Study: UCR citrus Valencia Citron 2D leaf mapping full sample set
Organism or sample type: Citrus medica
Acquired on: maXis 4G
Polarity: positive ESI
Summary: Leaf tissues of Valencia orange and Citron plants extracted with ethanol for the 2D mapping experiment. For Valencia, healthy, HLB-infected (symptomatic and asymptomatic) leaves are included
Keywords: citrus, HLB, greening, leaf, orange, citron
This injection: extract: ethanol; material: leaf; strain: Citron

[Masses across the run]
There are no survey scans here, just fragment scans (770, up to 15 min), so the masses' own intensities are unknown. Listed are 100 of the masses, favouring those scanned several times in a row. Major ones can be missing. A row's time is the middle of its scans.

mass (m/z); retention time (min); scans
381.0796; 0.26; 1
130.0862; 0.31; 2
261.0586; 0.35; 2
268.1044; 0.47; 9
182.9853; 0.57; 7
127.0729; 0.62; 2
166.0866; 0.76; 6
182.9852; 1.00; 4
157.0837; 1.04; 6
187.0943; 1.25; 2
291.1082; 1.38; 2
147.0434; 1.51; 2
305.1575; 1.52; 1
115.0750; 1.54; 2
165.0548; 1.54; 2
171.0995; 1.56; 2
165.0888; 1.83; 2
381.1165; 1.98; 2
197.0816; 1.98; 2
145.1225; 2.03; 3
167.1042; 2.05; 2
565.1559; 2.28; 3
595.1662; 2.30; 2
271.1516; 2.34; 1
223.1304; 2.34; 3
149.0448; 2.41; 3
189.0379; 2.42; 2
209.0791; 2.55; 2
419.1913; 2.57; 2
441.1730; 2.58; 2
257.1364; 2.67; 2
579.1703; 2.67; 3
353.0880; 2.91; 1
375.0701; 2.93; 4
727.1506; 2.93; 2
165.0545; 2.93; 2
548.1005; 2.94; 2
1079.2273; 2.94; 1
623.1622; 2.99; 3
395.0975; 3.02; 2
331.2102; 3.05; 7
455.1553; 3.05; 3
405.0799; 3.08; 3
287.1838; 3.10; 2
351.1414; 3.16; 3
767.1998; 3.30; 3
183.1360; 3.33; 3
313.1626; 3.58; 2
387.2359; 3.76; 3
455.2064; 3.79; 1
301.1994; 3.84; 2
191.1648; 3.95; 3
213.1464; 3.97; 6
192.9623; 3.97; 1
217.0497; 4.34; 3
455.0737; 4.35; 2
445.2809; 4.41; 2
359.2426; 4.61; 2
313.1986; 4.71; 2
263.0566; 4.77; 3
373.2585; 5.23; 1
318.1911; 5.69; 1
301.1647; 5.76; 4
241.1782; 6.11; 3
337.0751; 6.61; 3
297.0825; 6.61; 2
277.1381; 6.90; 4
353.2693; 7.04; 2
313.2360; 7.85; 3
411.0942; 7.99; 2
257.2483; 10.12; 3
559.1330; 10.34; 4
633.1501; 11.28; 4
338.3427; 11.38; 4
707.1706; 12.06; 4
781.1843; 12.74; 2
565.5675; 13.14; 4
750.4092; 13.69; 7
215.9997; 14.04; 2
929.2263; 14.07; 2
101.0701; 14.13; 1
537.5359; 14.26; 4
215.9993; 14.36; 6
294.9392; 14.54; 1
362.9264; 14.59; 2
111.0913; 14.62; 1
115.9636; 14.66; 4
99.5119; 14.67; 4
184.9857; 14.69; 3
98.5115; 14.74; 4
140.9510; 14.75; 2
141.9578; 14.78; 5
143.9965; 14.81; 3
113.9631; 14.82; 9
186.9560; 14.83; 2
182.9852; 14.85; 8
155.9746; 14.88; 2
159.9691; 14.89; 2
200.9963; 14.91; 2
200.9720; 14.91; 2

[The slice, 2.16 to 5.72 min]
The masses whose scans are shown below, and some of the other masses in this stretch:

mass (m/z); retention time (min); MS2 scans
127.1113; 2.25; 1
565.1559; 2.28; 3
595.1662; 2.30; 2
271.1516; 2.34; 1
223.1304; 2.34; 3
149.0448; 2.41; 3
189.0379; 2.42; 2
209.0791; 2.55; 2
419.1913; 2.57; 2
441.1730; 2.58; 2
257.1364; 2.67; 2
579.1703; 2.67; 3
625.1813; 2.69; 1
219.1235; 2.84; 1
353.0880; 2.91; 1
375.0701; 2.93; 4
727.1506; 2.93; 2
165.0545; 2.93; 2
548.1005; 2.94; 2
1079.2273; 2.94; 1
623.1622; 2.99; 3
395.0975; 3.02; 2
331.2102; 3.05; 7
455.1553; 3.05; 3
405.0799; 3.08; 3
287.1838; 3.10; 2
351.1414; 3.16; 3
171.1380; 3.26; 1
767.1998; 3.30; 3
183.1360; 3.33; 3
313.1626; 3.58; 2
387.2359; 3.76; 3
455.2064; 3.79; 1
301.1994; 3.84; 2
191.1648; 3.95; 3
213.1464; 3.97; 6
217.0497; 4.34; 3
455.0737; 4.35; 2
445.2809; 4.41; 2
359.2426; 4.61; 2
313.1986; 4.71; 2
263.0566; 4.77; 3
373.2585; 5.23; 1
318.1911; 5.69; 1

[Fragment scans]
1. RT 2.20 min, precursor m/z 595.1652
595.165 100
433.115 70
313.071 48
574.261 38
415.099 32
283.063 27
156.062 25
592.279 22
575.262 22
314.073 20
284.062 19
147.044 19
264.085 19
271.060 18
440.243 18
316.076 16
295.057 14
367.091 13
Ion formula C27H31O15+; adduct and structure open.

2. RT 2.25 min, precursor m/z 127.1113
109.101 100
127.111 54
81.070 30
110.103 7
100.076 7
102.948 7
Ion formula C8H15O+; adduct and structure open.
Peak assignments: 81.070 C6H9+ (loss of C2H6O); 109.101 C8H13+ (loss of H2O); 127.111 precursor

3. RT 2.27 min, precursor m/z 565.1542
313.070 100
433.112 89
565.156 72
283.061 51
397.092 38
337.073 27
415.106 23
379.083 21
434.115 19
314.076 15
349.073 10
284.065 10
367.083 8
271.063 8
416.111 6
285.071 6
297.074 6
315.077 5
C26H29O14+; most likely C26H28O14 as [M+H]+. No structure assigned. Likely class: Flavonoids.
Candidates for C26H28O14 [M+H]+, with the chance of each: Isovitexin 2''-O-arabinoside, O=c1cc(-c2ccc(O)cc2)oc2cc(O)c(C3OC(CO)C(O)C(O)C3OC3OCC(O)C(O)C3O)c(O)c12: 0.10; O=c1cc(-c2ccc(O)cc2)oc2c(C3OC(CO)C(O)C(O)C3OC3OCC(O)C(O)C3O)c(O)cc(O)c12: 0.06; O=c1cc(-c2ccc(O)cc2)oc2c(C3OC(CO)C(O)C(O)C3OC3OC(CO)C(O)C3O)c(O)cc(O)c12: 0.04; none of these: 0.80
Peak assignments: 271.063 C8H15O10+; 283.061 C16H11O5+; 297.074 C17H13O5+; 313.070 C17H13O6+; 337.073 C12H17O11+; 349.073 C13H17O11+; 379.083 C14H19O12+; 397.092 C21H17O8+; 415.106 C14H23O14+; 433.112 C21H21O10+; 565.156 precursor

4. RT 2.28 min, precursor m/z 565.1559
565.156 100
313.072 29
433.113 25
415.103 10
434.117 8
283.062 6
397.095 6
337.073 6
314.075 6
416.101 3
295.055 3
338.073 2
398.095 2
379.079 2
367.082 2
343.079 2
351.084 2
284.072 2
C26H29O14+; most likely C26H28O14 as [M+H]+. No structure assigned. Likely class: Flavonoids.
Candidates for C26H28O14 [M+H]+, with the chance of each: Isovitexin 2''-O-arabinoside, O=c1cc(-c2ccc(O)cc2)oc2cc(O)c(C3OC(CO)C(O)C(O)C3OC3OCC(O)C(O)C3O)c(O)c12: 0.10; O=c1cc(-c2ccc(O)cc2)oc2c(C3OC(CO)C(O)C(O)C3OC3OCC(O)C(O)C3O)c(O)cc(O)c12: 0.06; O=c1cc(-c2ccc(O)cc2)oc2c(C3OC(CO)C(O)C(O)C3OC3OC(CO)C(O)C3O)c(O)cc(O)c12: 0.04; none of these: 0.80
Peak assignments: 313.072 C17H13O6+; 337.073 C12H17O11+; 343.079 C18H15O7+; 351.084 C20H15O6+; 367.082 C20H15O7+; 397.095 C14H21O13+; 415.103 C21H19O9+; 433.113 C21H21O10+; 565.156 precursor

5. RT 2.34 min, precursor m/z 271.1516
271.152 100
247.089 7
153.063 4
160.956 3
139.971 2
Ion formula probably C12H24NaO5+. Another ion of the same compound would help confirm this.

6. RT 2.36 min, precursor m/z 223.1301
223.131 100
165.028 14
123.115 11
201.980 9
Ion formula probably C11H20NaO3+. Another ion of the same compound would help confirm this.

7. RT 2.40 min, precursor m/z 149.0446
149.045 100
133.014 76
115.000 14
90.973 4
Ion formula probably C5H9O5+. A better scan would help confirm this.

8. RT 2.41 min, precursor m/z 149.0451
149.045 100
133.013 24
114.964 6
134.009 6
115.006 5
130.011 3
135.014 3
Ion formula probably C5H9O5+. A better scan would help confirm this.
Peak assignments: 133.013 C4H5O5+ (loss of CH4); 149.045 precursor

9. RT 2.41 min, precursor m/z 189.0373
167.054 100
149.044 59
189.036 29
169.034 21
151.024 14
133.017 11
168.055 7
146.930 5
Reads as siloxane background ion.

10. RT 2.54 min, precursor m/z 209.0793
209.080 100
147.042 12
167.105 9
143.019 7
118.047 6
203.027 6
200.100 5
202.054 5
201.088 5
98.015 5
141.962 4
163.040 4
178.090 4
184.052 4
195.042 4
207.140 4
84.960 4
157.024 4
Ion formula probably C9H14NaO4+. Another ion of the same compound would help confirm this.

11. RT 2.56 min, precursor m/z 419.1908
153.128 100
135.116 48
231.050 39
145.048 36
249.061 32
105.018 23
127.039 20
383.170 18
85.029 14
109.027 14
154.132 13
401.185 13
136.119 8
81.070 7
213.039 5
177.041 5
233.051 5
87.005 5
C19H31O10+; most likely C19H30O10 as [M+H]+. No structure assigned. Likely class: Prenol lipids.
Candidates for C19H30O10 [M+H]+, with the chance of each: CC(C)C1=CC(OC2OC(COC(=O)CC(=O)O)C(O)C(O)C2O)C(C)(O)CC1: 0.27; CC(C)C1=C(OC2OC(COC(=O)CC(=O)O)C(O)C(O)C2O)CC(C)(O)CC1: 0.05; none of these: 0.68
Peak assignments: 81.070 C6H9+; 85.029 C4H5O2+; 105.018 C3H5O4+; 109.027 C6H5O2+; 127.039 C6H7O3+; 135.116 C10H15+; 145.048 C6H9O4+; 153.128 C10H17O+; 213.039 C9H9O6+; 231.050 C9H11O7+; 249.061 C9H13O8+; 383.170 C19H27O8+ (loss of 2 H2O)

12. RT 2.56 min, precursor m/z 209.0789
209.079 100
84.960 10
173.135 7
Ion formula C9H14NaO4+; adduct and structure open. Another ion of the same compound would help confirm this.

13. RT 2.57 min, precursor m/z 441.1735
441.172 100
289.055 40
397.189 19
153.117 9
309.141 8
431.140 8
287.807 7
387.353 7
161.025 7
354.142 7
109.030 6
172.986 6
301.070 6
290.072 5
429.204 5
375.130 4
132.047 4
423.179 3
Appears at about the same time as scan 11, and together they fit one molecule, C19H30O10, as [M+H]+ there and [M+Na]+ here. The ion is then C19H30NaO10+.

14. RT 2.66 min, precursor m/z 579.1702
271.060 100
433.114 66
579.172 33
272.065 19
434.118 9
Tentatively Isorhoifolin, CC1OC(OCC2OC(Oc3cc(O)c4c(=O)cc(-c5ccc(O)cc5)oc4c3)C(O)C(O)C2O)C(O)C(O)C1O or a related isomer (C27H30O14, [M+H]+).
Peak assignments: 271.060 C15H11O5+; 433.114 C21H21O10+; 579.172 precursor

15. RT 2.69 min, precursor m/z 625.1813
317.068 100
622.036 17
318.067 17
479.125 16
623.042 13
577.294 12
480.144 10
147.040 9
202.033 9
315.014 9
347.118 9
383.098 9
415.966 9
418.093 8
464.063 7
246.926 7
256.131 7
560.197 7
Ion formula C28H33O16+; adduct and structure open. A better scan would help confirm this.
Peak assignments: 317.068 C9H17O12+; 347.118 C11H23O12+; 383.098 C17H19O10+

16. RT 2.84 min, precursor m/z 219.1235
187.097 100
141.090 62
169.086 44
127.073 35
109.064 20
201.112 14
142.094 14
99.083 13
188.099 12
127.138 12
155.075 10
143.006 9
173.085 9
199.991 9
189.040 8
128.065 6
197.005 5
C10H19O5+; most likely C10H18O5 as [M+H]+. No structure assigned. A better scan would help confirm this.
Peak assignments: 109.064 C7H9O+; 141.090 C8H13O2+ (loss of C2H6O3); 169.086 C9H13O3+; 187.097 C9H15O4+ (loss of CH4O); 201.112 C10H17O4+ (loss of H2O)

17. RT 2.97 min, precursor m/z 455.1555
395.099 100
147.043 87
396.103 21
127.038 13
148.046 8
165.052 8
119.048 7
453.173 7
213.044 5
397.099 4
C21H27O11+; most likely C21H26O11 as [M+H]+. No structure assigned. Likely class: Cinnamic acids and derivatives.
Peak assignments: 119.048 C8H7O+; 127.038 C6H7O3+; 147.043 C9H7O2+; 395.099 C18H19O10+ (loss of C3H8O)

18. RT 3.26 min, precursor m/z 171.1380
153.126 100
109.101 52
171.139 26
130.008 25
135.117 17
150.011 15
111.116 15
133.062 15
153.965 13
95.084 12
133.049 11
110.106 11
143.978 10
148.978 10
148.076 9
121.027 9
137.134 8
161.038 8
C10H19O2+; most likely C10H18O2 as [M+H]+. No structure assigned.
Candidates for C10H18O2 [M+H]+, with the chance of each: 4-methyl-6-(2-methylpropyl)oxan-2-one, CC(C)CC1CC(C)CC(=O)O1: 0.07; delta-Decalactone, CCCCCC1CCCC(=O)O1: 0.07; 6-butyl-4-methyloxan-2-one, CCCCC1CC(C)CC(=O)O1: 0.04; none of these: 0.82
Peak assignments: 95.084 C7H11+ (loss of C3H8O2); 109.101 C8H13+ (loss of C2H6O2); 111.116 C8H15+ (loss of C2H4O2); 135.117 C10H15+ (loss of 2 H2O); 153.126 C10H17O+ (loss of H2O); 171.139 precursor

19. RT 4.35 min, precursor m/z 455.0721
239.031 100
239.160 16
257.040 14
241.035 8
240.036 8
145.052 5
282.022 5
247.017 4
Ion formula C24H16NaO8+; adduct and structure open. Likely class: Coumarins and derivatives.
Peak assignments: 239.031 C12H8NaO4+; 241.035 C10H9O7+

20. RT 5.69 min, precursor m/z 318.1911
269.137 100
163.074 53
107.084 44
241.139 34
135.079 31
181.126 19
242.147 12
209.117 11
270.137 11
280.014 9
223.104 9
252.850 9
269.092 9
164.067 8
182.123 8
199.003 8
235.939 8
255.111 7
C15H28NO6+; most likely C15H24O6 as [M+NH4]+. No structure assigned.
Peak assignments: 107.084 C8H11+; 135.079 C9H11O+; 163.074 C10H11O2+; 209.117 C12H17O3+; 269.137 C14H21O5+

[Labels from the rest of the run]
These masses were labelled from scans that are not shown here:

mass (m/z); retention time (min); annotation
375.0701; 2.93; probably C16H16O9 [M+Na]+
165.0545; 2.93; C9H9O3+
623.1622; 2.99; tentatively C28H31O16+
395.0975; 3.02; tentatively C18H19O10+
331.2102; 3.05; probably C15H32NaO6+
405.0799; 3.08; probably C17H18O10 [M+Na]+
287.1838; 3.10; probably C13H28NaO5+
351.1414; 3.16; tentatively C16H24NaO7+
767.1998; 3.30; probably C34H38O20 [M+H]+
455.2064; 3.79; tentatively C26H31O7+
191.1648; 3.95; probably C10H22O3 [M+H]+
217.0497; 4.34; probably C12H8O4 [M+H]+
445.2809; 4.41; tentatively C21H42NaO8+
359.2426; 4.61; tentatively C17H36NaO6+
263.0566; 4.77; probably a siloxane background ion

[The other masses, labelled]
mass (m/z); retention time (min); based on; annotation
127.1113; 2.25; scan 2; C8H15O+
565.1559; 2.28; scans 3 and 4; probably C26H28O14 [M+H]+
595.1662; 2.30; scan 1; probably C27H31O15+
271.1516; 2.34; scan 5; tentatively C12H24NaO5+
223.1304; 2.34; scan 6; tentatively C11H20NaO3+
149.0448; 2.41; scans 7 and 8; tentatively C5H9O5+
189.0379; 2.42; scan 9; probably a siloxane background ion
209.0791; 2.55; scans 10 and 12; tentatively C9H14NaO4+
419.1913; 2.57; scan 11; probably C19H30O10 [M+H]+
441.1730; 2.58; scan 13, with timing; probably [M+Na]+ of the molecule that gives 419.1913 (C19H30O10)
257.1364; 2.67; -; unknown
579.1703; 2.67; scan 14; tentatively Isorhoifolin or an isomer, C27H30O14 [M+H]+
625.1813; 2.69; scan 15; probably C28H33O16+
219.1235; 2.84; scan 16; probably C10H18O5 [M+H]+
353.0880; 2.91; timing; probably [M+H]+ of the molecule that gives 375.0701 (C16H16O9)
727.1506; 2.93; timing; probably [2M+Na]+ of the molecule that gives 375.0701 (C16H16O9)
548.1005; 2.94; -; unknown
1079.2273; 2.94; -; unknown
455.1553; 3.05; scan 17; probably C21H26O11 [M+H]+
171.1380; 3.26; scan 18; probably C10H18O2 [M+H]+
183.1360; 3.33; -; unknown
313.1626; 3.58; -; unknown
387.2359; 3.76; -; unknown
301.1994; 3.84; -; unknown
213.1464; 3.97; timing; probably [M+Na]+ of the molecule that gives 191.1648 (C10H22O3)
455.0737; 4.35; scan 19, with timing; probably [2M+Na]+ of the molecule that gives 217.0497 (C12H8O4)
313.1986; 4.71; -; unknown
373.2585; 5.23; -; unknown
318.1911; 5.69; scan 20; probably C15H24O6 [M+NH4]+

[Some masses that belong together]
- At 2.57 min, 2 masses probably come from one molecule, C19H30O10: 419.1913 [M+H]+ and 441.1730 [M+Na]+.
- At 2.93 min, 3 masses probably come from one molecule, C16H16O9: 375.0701 [M+Na]+, 353.0880 [M+H]+ and 727.1506 [2M+Na]+.
- At 3.95 min, 2 masses probably come from one molecule, C10H22O3: 191.1648 [M+H]+ and 213.1464 [M+Na]+.
- At 4.34 min, 2 masses probably come from one molecule, C12H8O4: 217.0497 [M+H]+ and 455.0737 [2M+Na]+.